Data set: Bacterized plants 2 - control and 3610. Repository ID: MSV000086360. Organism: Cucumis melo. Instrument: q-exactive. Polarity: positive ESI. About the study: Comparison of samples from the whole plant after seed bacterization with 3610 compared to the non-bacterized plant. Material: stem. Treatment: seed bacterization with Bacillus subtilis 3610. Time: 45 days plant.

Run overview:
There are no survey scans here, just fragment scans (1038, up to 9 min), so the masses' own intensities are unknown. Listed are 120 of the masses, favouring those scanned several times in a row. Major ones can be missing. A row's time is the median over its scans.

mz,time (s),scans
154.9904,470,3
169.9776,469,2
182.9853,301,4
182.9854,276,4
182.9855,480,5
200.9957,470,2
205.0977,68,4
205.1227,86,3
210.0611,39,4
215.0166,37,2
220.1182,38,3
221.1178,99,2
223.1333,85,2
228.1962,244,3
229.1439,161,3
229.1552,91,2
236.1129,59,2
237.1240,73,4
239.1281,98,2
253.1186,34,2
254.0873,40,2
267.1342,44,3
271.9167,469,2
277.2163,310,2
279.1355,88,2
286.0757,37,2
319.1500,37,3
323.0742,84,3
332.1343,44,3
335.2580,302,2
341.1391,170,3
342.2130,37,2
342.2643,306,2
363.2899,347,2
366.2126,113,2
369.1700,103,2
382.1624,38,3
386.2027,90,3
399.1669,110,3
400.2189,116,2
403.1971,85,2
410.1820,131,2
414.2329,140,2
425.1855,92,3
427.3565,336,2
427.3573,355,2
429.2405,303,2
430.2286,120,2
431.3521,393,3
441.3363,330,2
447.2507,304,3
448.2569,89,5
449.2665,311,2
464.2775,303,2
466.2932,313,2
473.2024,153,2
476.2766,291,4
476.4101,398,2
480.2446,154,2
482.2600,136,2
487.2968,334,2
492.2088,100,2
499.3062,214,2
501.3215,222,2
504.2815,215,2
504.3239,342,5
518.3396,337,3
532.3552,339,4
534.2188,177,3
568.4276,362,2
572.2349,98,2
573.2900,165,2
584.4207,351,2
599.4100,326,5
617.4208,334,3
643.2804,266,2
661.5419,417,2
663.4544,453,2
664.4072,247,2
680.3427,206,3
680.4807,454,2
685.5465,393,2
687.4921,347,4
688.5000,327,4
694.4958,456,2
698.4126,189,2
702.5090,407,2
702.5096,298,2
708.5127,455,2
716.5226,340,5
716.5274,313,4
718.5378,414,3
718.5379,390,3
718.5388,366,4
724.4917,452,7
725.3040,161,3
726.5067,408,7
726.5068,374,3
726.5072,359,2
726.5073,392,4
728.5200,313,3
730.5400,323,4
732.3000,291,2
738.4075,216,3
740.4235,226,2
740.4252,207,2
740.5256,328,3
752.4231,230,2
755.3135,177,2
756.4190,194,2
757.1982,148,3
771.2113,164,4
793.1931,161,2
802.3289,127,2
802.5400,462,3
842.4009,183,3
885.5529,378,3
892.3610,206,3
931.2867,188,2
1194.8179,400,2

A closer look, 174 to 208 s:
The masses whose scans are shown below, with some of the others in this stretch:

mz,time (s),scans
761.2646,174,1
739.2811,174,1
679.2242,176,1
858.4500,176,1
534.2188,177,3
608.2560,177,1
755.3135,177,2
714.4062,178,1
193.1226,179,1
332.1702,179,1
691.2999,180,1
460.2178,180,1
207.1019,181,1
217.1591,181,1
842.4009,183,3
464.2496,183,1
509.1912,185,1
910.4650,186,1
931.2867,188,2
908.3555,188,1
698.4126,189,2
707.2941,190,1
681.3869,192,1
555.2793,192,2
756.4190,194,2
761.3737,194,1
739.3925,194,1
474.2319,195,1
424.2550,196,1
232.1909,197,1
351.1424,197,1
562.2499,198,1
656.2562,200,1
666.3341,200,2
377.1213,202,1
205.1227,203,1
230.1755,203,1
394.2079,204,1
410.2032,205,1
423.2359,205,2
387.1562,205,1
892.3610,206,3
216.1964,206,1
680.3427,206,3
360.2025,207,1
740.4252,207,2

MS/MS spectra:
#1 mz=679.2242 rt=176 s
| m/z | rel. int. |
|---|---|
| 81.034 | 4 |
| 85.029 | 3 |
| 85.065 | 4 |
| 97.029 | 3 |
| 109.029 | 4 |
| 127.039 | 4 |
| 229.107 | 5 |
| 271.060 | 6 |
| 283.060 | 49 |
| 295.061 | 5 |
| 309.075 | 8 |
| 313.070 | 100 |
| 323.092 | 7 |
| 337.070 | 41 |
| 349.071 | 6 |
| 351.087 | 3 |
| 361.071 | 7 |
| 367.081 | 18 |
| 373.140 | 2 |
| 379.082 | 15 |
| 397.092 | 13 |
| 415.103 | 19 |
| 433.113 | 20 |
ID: Ion C32H39O16+, likely [M+H]+ of C32H38O16; structure open.
Fragment ions: 81.034 C5H5O+ | 85.065 C5H9O+ | 127.039 C6H7O3+ | 229.107 C11H17O5+ | 271.060 C15H11O5+ | 283.060 C16H11O5+ | 295.061 C17H11O5+ | 309.075 C18H13O5+ | 313.070 C17H13O6+ | 323.092 C19H15O5+ | 337.070 C19H13O6+ | 349.071 C20H13O6+ | 361.071 C21H13O6+ | 367.081 C20H15O7+ | 379.082 C21H15O7+ | 397.092 C21H17O8+ | 415.103 C21H19O9+ | 433.113 C21H21O10+

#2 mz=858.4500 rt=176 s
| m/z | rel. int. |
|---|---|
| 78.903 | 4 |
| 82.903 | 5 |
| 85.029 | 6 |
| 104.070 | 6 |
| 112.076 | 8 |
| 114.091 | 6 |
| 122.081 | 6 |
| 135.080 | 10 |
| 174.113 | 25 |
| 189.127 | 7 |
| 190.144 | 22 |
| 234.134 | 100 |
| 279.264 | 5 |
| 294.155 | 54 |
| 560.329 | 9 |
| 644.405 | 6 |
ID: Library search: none. No confident formula. Small ions: 174.113 C8H16NO3+, 122.081 C4H12NO3+, 112.076 C6H10NO+, 104.070 C4H10NO2+, 85.029 C4H5O2+.

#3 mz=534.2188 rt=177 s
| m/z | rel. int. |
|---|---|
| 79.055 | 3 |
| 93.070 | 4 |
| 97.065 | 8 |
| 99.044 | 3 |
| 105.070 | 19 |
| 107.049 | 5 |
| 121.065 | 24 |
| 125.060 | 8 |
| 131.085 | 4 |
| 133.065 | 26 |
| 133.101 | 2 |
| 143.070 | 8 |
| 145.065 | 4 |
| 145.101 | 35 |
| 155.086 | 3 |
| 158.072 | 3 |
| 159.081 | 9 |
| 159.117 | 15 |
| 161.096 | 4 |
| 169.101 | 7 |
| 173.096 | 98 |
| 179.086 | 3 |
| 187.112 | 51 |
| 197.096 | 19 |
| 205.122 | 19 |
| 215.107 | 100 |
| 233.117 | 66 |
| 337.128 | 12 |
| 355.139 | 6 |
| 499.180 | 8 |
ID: Ion C23H36NO13+, likely [M+NH4]+ of C23H32O13; structure open.
Fragment ions: 93.070 C7H9+ | 97.065 C6H9O+ | 105.070 C8H9+ | 107.049 C7H7O+ | 121.065 C8H9O+ | 125.060 C7H9O2+ | 133.065 C9H9O+ | 143.070 C7H11O3+ | 145.065 C10H9O+ | 145.101 C11H13+ | 159.081 C11H11O+ | 159.117 C12H15+ | 161.096 C11H13O+ | 169.101 C13H13+ | 173.096 C12H13O+ | 187.112 C13H15O+ | 197.096 C14H13O+ | 205.122 C13H17O2+ | 215.107 C14H15O2+ | 233.117 C14H17O3+ | 337.128 C17H21O7+ | 355.139 C17H23O8+ | 499.180 C23H31O12+ loss of H2O + NH3

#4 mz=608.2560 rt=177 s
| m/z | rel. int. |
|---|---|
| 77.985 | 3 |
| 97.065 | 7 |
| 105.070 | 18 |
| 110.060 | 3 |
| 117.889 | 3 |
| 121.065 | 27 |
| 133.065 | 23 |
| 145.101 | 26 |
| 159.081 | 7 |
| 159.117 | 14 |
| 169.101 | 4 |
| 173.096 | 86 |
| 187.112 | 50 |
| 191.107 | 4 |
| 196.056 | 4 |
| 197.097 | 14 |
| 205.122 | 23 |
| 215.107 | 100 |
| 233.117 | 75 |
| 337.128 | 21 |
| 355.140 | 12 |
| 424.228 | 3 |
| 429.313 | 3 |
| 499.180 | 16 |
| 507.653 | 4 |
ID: Best ion formula, uncertain: C26H42NO15+.
Fragment ions: 97.065 C6H9O+ | 105.070 C8H9+ | 121.065 C8H9O+ | 133.065 C9H9O+ | 145.101 C11H13+ | 159.081 C11H11O+ | 159.117 C12H15+ | 173.096 C12H13O+ | 187.112 C13H15O+ | 197.097 C14H13O+ | 205.122 C13H17O2+ | 215.107 C14H15O2+ | 233.117 C14H17O3+ | 337.128 C17H21O7+ | 355.140 C17H23O8+ | 499.180 C23H31O12+

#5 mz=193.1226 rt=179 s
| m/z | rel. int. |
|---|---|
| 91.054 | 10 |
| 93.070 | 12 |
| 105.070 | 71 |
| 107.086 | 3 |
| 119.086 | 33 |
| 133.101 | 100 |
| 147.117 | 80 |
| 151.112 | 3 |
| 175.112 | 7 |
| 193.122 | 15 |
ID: The ion is C12H17O2+.
Fragment ions: 91.054 C7H7+ | 93.070 C7H9+ | 105.070 C8H9+ loss of C4H8O2 | 119.086 C9H11+ loss of C3H6O2 | 133.101 C10H13+ loss of C2H4O2 | 147.117 C11H15+ loss of CH2O2 | 175.112 C12H15O+ loss of H2O | 193.122 C12H17O2+ (precursor)

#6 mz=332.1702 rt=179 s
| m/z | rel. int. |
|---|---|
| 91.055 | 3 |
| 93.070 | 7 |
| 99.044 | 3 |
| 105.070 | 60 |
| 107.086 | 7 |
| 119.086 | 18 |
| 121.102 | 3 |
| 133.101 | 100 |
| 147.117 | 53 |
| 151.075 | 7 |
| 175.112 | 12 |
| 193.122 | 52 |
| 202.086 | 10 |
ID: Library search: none. Tentative formulas, best first: C15H26NO7+, score 0.89. Under C15H26NO7+: fragment formulas: 202.086 C12H12NO2+, 193.122 C12H17O2+, 175.112 C12H15O+, 151.075 C9H11O2+, 147.117 C11H15+, 133.101 C10H13+, 119.086 C9H11+, 107.086 C8H11+, 105.070 C8H9+, 93.070 C7H9+.

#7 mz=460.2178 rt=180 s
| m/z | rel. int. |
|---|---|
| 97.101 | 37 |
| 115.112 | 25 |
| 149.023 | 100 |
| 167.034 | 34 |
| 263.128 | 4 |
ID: Ion C21H34NO10+, likely [M+NH4]+ of C21H30O10; structure open. Likely class: Organooxygen compounds.
Fragment ions: 97.101 C7H13+ | 115.112 C7H15O+ | 149.023 C8H5O3+ | 167.034 C8H7O4+ | 263.128 C15H19O4+

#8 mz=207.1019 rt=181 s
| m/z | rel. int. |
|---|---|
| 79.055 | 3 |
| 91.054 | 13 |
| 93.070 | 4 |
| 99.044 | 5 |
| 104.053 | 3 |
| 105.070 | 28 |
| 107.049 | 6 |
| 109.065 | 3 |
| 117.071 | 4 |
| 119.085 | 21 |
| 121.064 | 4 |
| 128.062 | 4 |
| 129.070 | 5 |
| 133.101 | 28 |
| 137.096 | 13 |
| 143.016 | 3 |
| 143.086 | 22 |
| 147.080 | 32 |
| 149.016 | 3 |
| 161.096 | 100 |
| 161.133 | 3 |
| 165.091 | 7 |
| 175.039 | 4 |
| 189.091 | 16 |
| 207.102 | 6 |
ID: The ion is C12H15O3+.
Fragment ions: 91.054 C7H7+ | 99.044 C5H7O2+ | 105.070 C8H9+ | 107.049 C7H7O+ | 117.071 C9H9+ loss of C3H6O3 | 119.085 C9H11+ loss of C3H4O3 | 121.064 C8H9O+ loss of C4H6O2 | 129.070 C10H9+ loss of C2H6O3 | 133.101 C10H13+ loss of C2H2O3 | 137.096 C9H13O+ loss of C3H2O2 | 143.086 C11H11+ loss of CH2O2 + H2O | 147.080 C10H11O+ loss of C2H4O2 | 161.096 C11H13O+ loss of CH2O2 | 165.091 C10H13O2+ loss of C2H2O | 189.091 C12H13O2+ loss of H2O | 207.102 C12H15O3+ (precursor)

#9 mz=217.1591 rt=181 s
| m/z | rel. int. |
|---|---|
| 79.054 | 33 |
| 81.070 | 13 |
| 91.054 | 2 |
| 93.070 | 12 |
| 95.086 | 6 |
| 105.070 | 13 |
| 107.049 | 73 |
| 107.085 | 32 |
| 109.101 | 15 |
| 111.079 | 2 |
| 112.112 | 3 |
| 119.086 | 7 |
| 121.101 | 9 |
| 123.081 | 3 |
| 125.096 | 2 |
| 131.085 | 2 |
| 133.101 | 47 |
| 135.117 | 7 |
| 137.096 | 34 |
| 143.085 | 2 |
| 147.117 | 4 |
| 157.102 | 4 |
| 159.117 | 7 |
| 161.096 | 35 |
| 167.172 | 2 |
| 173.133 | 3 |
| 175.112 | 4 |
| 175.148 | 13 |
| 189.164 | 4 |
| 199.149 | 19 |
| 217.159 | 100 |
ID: The ion is C15H21O+.
Fragment ions: 79.054 C6H7+ | 81.070 C6H9+ | 93.070 C7H9+ | 95.086 C7H11+ | 105.070 C8H9+ | 107.049 C7H7O+ | 107.085 C8H11+ | 109.101 C8H13+ | 119.086 C9H11+ loss of C6H10O | 121.101 C9H13+ loss of C6H8O | 133.101 C10H13+ loss of C5H8O | 135.117 C10H15+ loss of C5H6O | 137.096 C9H13O+ loss of C6H8 | 147.117 C11H15+ loss of C4H6O | 157.102 C12H13+ loss of C3H8O | 159.117 C12H15+ loss of C3H6O | 161.096 C11H13O+ loss of C4H8 | 173.133 C13H17+ loss of C2H4O | 175.112 C12H15O+ loss of C3H6 | 175.148 C13H19+ loss of C2H2O | 189.164 C14H21+ loss of CO | 199.149 C15H19+ loss of H2O | 217.159 C15H21O+ (precursor)

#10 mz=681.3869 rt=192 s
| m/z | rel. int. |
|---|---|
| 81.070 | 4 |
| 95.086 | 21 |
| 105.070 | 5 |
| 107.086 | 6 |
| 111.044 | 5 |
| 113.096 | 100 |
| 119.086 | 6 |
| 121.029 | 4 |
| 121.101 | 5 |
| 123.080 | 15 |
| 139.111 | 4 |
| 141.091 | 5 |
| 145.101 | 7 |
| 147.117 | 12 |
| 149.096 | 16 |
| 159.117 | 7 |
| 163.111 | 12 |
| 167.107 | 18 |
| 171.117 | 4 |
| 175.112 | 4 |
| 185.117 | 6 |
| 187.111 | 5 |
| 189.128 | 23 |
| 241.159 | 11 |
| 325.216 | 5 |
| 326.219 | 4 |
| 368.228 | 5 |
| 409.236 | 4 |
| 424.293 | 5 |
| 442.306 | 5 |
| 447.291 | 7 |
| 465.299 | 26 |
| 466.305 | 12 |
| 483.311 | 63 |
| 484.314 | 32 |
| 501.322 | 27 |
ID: Tentatively CC(C)(O)CCC(=O)C(C)(O)C1C(O)CC2(C)C3CC=C4C(CC(OC5OC(CO)C(O)C(O)C5O)C(=O)C4(C)C)C3(C)C(=O)CC12C or a related isomer (C36H56O12, [M+H]+).
Fragment ions: 81.070 C6H9+ | 95.086 C7H11+ | 105.070 C8H9+ | 107.086 C8H11+ | 111.044 C6H7O2+ | 113.096 C7H13O+ | 119.086 C9H11+ | 121.101 C9H13+ | 123.080 C8H11O+ | 139.111 C9H15O+ | 141.091 C8H13O2+ | 145.101 C11H13+ | 147.117 C11H15+ | 149.096 C10H13O+ | 159.117 C12H15+ | 163.111 C11H15O+ | 167.107 C10H15O2+ | 171.117 C13H15+ | 175.112 C12H15O+ | 185.117 C10H17O3+ | 187.111 C13H15O+ | 189.128 C13H17O+ | 241.159 C17H21O+ | 325.216 C22H29O2+ | 483.311 C30H43O5+ | 501.322 C30H45O6+

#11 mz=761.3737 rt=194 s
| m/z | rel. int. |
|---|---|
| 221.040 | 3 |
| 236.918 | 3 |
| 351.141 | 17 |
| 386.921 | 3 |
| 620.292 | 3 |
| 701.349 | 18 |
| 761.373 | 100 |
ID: The ion is C38H58NaO14+. This scan alone may not settle the call.
Fragment ions: 351.141 C16H24NaO7+ | 701.349 C36H54NaO12+ loss of C2H4O2 | 761.373 C38H58NaO14+ (precursor)

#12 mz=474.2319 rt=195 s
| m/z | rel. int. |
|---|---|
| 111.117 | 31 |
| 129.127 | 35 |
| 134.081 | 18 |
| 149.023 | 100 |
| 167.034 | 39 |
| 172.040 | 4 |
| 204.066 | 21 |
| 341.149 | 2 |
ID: Best ion formula, uncertain: C22H36NO10+.
Fragment ions: 111.117 C8H15+ | 129.127 C8H17O+ | 149.023 C8H5O3+ | 167.034 C8H7O4+ | 204.066 C11H10NO3+

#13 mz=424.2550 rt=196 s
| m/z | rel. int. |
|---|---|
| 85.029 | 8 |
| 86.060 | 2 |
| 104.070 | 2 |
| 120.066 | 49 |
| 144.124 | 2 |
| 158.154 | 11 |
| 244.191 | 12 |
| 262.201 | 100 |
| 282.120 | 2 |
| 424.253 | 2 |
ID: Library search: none. Tentative formulas, best first: C19H38NO9+, score 0.86; C20H42NO4S2+, score 0.09. Under C19H38NO9+: assigned product ions: 262.201 C13H28NO4+, 244.191 C13H26NO3+, 158.154 C9H20NO+, 85.029 C4H5O2+. Mass differences fit C6H10O5 to 262.201, C6H12O6 to 244.191.

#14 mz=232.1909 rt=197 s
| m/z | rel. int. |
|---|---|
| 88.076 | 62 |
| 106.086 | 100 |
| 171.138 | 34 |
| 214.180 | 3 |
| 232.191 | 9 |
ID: Likely N,N-bis(2-hydroxyethyl)octanamide, CCCCCCCC(=O)N(CCO)CCO (C12H25NO3, [M+H]+). Likely class: Fatty Acyls.
Chance of each structure for C12H25NO3 [M+H]+: N,N-bis(2-hydroxyethyl)octanamide, CCCCCCCC(=O)N(CCO)CCO: 78% | other: 22%
Fragment ions: 88.076 C4H10NO+ | 106.086 C4H12NO2+ | 171.138 C10H19O2+ loss of C2H7NO | 232.191 C12H26NO3+ (precursor)

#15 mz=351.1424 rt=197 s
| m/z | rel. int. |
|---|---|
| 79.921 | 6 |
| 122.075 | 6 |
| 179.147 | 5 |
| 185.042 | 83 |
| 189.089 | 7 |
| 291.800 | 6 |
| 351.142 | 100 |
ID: Best ion formula, uncertain: C16H24NaO7+.
Fragment ions: 185.042 C6H10NaO5+ | 189.089 C10H14NaO2+ | 351.142 C16H24NaO7+ (precursor)

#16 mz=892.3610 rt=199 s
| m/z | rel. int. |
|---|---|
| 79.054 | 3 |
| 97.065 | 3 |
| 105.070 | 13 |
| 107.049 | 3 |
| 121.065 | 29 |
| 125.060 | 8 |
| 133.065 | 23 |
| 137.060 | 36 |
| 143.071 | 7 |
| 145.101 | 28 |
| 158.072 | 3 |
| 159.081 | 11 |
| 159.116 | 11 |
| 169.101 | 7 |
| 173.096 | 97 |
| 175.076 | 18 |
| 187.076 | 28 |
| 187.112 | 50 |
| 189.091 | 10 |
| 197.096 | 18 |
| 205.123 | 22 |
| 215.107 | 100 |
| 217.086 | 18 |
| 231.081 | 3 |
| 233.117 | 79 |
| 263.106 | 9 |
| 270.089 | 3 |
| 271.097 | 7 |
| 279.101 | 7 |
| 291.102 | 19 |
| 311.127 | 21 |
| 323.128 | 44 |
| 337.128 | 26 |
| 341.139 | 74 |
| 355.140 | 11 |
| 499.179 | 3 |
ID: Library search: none. No confident formula. Small ions: 169.101 C13H13+, 159.116 C12H15+, 145.101 C11H13+, 143.071 C7H11O3+, 125.060 C7H9O2+, 121.065 C8H9O+, 105.070 C8H9+.

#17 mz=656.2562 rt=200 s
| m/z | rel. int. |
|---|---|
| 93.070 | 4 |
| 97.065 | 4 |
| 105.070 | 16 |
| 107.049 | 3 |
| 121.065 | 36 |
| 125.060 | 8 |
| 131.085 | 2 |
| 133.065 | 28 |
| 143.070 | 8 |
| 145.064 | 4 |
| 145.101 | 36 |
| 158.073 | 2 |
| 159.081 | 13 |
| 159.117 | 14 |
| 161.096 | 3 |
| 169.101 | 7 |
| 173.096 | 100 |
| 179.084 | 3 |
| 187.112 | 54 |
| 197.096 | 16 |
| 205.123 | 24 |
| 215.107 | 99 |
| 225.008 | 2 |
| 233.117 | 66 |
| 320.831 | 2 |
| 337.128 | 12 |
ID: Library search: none. Tentative formulas, best first: C30H42NO15+, score 0.83. The first would be C30H38O15 as [M+NH4]+. Under C30H42NO15+: assigned product ions: 337.128 C17H21O7+, 233.117 C14H17O3+, 215.107 C14H15O2+, 205.123 C13H17O2+, 197.096 C14H13O+, 187.112 C13H15O+, 173.096 C12H13O+, 169.101 C13H13+, 159.117 C12H15+, 159.081 C11H11O+, 145.101 C11H13+, 143.070 C7H11O3+, 133.065 C9H9O+, 125.060 C7H9O2+, 121.065 C8H9O+, 105.070 C8H9+, 97.065 C6H9O+.

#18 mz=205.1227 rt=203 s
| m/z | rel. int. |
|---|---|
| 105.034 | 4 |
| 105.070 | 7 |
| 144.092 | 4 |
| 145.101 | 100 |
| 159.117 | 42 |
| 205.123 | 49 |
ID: Ion C13H17O2+, likely [M+H]+ of C13H16O2; structure open.
Fragment ions: 105.070 C8H9+ | 145.101 C11H13+ loss of C2H4O2 | 159.117 C12H15+ loss of CH2O2 | 205.123 C13H17O2+ (precursor)

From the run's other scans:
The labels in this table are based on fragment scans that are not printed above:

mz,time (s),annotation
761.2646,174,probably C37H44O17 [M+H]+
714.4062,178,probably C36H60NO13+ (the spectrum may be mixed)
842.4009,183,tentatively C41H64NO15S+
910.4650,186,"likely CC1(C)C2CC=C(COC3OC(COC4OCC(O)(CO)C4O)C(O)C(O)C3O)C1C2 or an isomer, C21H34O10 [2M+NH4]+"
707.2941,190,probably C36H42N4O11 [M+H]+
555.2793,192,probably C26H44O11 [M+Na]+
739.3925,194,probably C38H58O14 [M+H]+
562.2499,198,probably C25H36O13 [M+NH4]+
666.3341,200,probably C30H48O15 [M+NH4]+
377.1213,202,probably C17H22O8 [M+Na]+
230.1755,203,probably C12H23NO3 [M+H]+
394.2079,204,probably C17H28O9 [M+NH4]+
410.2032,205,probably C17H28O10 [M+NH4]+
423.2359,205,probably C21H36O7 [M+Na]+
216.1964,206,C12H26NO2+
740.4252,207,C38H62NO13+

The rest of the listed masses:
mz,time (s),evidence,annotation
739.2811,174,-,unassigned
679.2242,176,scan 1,probably C32H38O16 [M+H]+
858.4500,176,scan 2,unassigned
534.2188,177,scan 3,probably C23H32O13 [M+NH4]+
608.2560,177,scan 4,tentatively C26H42NO15+
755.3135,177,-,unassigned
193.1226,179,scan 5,C12H17O2+
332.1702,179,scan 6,unassigned
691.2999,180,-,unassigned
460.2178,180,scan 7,probably C21H30O10 [M+NH4]+
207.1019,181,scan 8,C12H15O3+
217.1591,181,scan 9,C15H21O+
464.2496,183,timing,probably [M+NH4]+ of the molecule that gives 910.4650 (C21H34O10)
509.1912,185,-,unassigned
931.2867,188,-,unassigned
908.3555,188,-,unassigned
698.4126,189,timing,probably [M+NH4]+ of the molecule that gives 681.3869 (C36H56O12)
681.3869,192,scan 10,"tentatively CC(C)(O)CCC(=O)C(C)(O)C1C(O)CC2(C)C3CC=C4C(CC(OC5OC(CO)C(O)C(O)C5O)C(=O)C4(C)C)C3(C)C(=O)CC12C or an isomer, C36H56O12 [M+H]+"
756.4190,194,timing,probably [M+NH4]+ of the molecule that gives 739.3925 (C38H58O14)
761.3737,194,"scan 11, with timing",probably [M+Na]+ of the molecule that gives 739.3925 (C38H58O14)
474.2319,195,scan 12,tentatively C22H36NO10+
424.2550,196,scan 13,unassigned
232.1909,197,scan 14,"likely N,N-bis(2-hydroxyethyl)octanamide, C12H25NO3 [M+H]+, usually a lab contaminant"
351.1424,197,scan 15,tentatively C16H24NaO7+
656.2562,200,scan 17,unassigned
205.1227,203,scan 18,probably C13H16O2 [M+H]+
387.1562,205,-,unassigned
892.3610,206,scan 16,unassigned
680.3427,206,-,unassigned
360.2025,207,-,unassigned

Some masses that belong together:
- At 186 s, 2 masses probably come from one molecule, likely CC1(C)C2CC=C(COC3OC(COC4OCC(O)(CO)C4O)C(O)C(O)C3O)C1C2 or an isomer (C21H34O10): 910.4650 [2M+NH4]+ and 464.2496 [M+NH4]+.
- At 192 s, 2 masses probably come from one molecule, tentatively CC(C)(O)CCC(=O)C(C)(O)C1C(O)CC2(C)C3CC=C4C(CC(OC5OC(CO)C(O)C(O)C5O)C(=O)C4(C)C)C3(C)C(=O)CC12C or an isomer (C36H56O12): 681.3869 [M+H]+ and 698.4126 [M+NH4]+.
- At 194 s, 3 masses probably come from one molecule, C38H58O14: 739.3925 [M+H]+, 761.3737 [M+Na]+ and 756.4190 [M+NH4]+.